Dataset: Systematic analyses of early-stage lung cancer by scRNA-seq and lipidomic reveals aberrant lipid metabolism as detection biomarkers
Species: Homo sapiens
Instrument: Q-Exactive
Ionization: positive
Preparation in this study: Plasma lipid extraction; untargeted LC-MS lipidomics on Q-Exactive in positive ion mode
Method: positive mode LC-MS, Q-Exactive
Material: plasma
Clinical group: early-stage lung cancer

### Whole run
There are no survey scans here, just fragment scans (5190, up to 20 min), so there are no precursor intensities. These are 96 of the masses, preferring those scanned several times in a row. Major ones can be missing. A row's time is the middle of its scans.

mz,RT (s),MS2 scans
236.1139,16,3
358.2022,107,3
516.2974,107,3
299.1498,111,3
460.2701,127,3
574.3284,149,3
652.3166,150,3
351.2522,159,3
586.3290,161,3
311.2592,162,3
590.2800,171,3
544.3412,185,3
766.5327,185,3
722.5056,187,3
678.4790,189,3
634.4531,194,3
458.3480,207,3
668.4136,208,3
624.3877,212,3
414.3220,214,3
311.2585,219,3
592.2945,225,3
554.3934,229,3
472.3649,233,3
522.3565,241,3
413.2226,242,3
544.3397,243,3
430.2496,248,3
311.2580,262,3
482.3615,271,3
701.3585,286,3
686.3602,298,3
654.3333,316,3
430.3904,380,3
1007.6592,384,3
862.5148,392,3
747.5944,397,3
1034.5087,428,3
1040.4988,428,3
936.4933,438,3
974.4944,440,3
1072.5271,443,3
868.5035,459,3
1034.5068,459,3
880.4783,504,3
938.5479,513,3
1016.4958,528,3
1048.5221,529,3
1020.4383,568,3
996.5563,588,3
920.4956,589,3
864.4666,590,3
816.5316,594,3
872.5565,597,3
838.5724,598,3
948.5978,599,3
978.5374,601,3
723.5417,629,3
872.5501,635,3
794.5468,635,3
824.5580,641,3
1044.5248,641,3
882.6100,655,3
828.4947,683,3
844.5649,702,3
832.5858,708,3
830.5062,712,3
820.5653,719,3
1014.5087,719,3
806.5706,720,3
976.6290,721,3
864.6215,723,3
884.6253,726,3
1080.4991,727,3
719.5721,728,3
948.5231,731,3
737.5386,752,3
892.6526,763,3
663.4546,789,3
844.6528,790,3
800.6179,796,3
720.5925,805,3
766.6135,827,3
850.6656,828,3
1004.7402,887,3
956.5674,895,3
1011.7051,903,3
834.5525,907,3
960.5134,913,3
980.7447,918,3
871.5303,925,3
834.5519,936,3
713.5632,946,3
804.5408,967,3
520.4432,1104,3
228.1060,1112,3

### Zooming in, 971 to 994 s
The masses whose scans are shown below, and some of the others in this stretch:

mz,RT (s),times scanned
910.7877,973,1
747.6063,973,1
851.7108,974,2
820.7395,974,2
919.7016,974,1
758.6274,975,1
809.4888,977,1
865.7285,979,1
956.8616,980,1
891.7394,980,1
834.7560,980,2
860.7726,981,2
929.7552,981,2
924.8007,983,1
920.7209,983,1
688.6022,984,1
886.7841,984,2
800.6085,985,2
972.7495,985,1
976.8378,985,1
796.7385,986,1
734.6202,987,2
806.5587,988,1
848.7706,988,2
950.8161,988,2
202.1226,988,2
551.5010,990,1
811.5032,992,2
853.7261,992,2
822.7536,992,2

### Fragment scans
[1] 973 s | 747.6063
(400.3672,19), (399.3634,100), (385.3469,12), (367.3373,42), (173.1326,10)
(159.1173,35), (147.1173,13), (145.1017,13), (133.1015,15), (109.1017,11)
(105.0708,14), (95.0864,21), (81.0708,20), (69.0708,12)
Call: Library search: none. Tentative formulas, best first: C53H79O2+, score 0.29. Fragments with one fitting formula: 159.1173 C12H15+, 147.1173 C11H15+, 145.1017 C11H13+, 109.1017 C8H13+, 105.0708 C8H9+, 95.0864 C7H11+, 81.0708 C6H9+, 69.0708 C5H9+.

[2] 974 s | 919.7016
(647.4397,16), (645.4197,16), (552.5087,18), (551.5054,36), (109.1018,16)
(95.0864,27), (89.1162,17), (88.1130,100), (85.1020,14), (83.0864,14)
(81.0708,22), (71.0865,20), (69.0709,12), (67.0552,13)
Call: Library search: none. No formula scored well. Fragments with one fitting formula: 109.1018 C8H13+, 95.0864 C7H11+, 88.1130 C5H14N+, 85.1020 C6H13+, 83.0864 C6H11+, 81.0708 C6H9+, 71.0865 C5H11+, 69.0709 C5H9+, 67.0552 C5H7+.

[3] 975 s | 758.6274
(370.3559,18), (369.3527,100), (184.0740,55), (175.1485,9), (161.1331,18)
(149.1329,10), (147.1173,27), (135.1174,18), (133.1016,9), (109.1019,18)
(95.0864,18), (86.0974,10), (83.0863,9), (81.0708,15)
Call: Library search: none. No formula scored well. Fragments with one fitting formula: 161.1331 C12H17+, 147.1173 C11H15+, 135.1174 C10H15+, 133.1016 C10H13+, 109.1019 C8H13+, 95.0864 C7H11+, 86.0974 C5H12N+, 83.0863 C6H11+, 81.0708 C6H9+.

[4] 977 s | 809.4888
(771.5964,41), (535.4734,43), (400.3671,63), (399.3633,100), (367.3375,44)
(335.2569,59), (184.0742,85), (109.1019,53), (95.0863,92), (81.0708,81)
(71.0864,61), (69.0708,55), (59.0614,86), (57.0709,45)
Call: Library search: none. No formula scored well. Fragments with one fitting formula: 109.1019 C8H13+, 95.0863 C7H11+, 81.0708 C6H9+, 71.0864 C5H11+, 69.0708 C5H9+, 59.0614 C2H7N2+, 57.0709 C4H9+.

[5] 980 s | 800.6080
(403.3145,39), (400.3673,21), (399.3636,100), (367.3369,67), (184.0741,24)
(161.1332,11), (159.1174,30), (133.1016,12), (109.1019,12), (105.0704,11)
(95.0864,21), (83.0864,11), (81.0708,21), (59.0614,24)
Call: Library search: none. No formula scored well. Fragments with one fitting formula: 161.1332 C12H17+, 159.1174 C12H15+, 133.1016 C10H13+, 109.1019 C8H13+, 105.0704 C8H9+, 95.0864 C7H11+, 83.0864 C6H11+, 81.0708 C6H9+, 59.0614 C2H7N2+.

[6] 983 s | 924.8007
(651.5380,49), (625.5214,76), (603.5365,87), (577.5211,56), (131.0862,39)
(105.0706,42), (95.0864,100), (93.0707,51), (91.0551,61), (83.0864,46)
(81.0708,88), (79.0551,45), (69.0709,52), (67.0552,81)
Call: [M+NH4]+ of TG 56:6, C59H102O6 (rule-based lipid annotation).
Fragment ions: 651.5380 C43H71O4+ | 625.5214 C41H69O4+ | 603.5365 C39H71O4+ | 577.5211 C37H69O4+ | 131.0862 C10H11+ | 105.0706 C8H9+ | 95.0864 C7H11+ | 93.0707 C7H9+ | 91.0551 C7H7+ | 83.0864 C6H11+ | 81.0708 C6H9+ | 79.0551 C6H7+ | 69.0709 C5H9+ | 67.0552 C5H7+

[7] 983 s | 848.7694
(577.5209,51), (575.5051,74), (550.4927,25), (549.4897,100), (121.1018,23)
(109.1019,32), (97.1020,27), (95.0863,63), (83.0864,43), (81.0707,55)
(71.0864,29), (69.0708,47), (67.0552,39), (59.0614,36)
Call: triacylglycerol; TG 50:2; C53H98O6; [M+NH4]+.
Fragment ions: 577.5209 C37H69O4+ | 575.5051 C37H67O4+ | 549.4897 C35H65O4+ | 121.1018 C9H13+ | 109.1019 C8H13+ | 97.1020 C7H13+ | 95.0863 C7H11+ | 83.0864 C6H11+ | 81.0707 C6H9+ | 71.0864 C5H11+ | 69.0708 C5H9+ | 67.0552 C5H7+

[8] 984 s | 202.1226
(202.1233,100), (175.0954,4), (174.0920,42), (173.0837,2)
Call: Tentatively 6-ethoxy-2,4-dimethylquinoline, CCOc1ccc2nc(C)cc(C)c2c1 (C13H15NO, [M+H]+). Confidence 0.67. Likely class: Quinolines and derivatives.
Fragment ions: 202.1233 C13H16NO+ (precursor) | 174.0920 C11H12NO+ (C2H4 lost)
Possible structures for C13H15NO [M+H]+ (probability): 6-ethoxy-2,4-dimethylquinoline, CCOc1ccc2nc(C)cc(C)c2c1 (0.67) | not listed (0.33)

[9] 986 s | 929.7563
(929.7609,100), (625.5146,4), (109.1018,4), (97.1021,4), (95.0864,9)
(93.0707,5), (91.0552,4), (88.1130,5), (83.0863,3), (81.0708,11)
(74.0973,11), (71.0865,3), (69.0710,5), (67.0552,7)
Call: Elutes with scan 6, and together they fit one molecule, C59H102O6, as [M+NH4]+ there and [M+Na]+ here. That would make the ion C59H102NaO6+.
Fragment ions: 929.7609 C59H102NaO6+ (precursor) | 109.1018 C8H13+ | 97.1021 C7H13+ | 95.0864 C7H11+ | 93.0707 C7H9+ | 91.0552 C7H7+ | 83.0863 C6H11+ | 81.0708 C6H9+ | 71.0865 C5H11+ | 69.0710 C5H9+ | 67.0552 C5H7+

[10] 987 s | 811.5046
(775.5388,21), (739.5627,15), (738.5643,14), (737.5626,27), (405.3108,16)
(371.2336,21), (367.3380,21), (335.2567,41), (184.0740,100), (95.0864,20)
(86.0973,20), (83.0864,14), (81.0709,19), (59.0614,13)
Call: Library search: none. No formula scored well. Fragments with one fitting formula: 95.0864 C7H11+, 86.0973 C5H12N+, 83.0864 C6H11+, 81.0709 C6H9+, 59.0614 C2H7N2+.

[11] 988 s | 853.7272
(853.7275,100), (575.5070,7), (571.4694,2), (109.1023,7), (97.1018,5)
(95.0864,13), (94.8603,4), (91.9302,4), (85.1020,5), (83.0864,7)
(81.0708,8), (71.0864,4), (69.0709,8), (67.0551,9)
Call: Appears at about the same time as scan 7, and together they fit one molecule, C53H98O6, as [M+NH4]+ there and [M+Na]+ here. The ion is then C53H98NaO6+.
Fragment ions: 853.7275 C53H98NaO6+ (precursor) | 571.4694 C35H64NaO4+ | 109.1023 C8H13+ | 97.1018 C7H13+ | 95.0864 C7H11+ | 85.1020 C6H13+ | 83.0864 C6H11+ | 81.0708 C6H9+ | 71.0864 C5H11+ | 69.0709 C5H9+ | 67.0551 C5H7+

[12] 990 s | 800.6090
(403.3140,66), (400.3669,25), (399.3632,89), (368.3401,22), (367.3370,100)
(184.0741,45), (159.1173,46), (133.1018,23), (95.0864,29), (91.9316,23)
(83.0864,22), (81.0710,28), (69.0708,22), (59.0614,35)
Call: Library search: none. No formula scored well. Fragments with one fitting formula: 133.1018 C10H13+, 95.0864 C7H11+, 83.0864 C6H11+, 81.0710 C6H9+, 69.0708 C5H9+, 59.0614 C2H7N2+.

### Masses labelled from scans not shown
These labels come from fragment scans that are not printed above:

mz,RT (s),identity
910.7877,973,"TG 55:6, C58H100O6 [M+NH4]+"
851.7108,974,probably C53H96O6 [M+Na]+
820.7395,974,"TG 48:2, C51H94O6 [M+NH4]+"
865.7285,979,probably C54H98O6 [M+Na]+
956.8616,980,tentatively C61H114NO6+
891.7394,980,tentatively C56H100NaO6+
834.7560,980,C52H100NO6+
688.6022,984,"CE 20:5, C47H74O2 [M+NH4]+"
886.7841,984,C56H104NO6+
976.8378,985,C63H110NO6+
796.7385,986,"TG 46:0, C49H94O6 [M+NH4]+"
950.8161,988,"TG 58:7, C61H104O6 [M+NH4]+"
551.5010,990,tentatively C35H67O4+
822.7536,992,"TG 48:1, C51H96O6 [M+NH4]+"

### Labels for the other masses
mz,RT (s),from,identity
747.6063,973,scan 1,unknown
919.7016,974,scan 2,unknown
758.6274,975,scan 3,unknown
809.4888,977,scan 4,unknown
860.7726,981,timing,probably [M+NH4]+ of the molecule that gives 865.7285 (C54H98O6)
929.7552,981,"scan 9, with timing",probably [M+Na]+ of the molecule that gives 924.8007 (TG 56:6)
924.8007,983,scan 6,"TG 56:6, C59H102O6 [M+NH4]+"
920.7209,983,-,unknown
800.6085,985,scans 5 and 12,unknown
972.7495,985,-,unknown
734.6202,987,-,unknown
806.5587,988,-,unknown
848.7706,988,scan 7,"TG 50:2, C53H98O6 [M+NH4]+"
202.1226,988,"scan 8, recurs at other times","tentatively 6-ethoxy-2,4-dimethylquinoline, C13H15NO [M+H]+ (perhaps background, or a peak's tail)"
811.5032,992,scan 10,unknown
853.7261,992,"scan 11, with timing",probably [M+Na]+ of the molecule that gives 848.7706 (TG 50:2)

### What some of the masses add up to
- At 979 s, 2 masses probably come from one molecule, C54H98O6: 865.7285 [M+Na]+ and 860.7726 [M+NH4]+.
- At 983 s, 2 masses probably come from one molecule, TG 56:6 (C59H102O6): 924.8007 [M+NH4]+ and 929.7552 [M+Na]+.
- At 988 s, 2 masses probably come from one molecule, TG 50:2 (C53H98O6): 848.7706 [M+NH4]+ and 853.7261 [M+Na]+.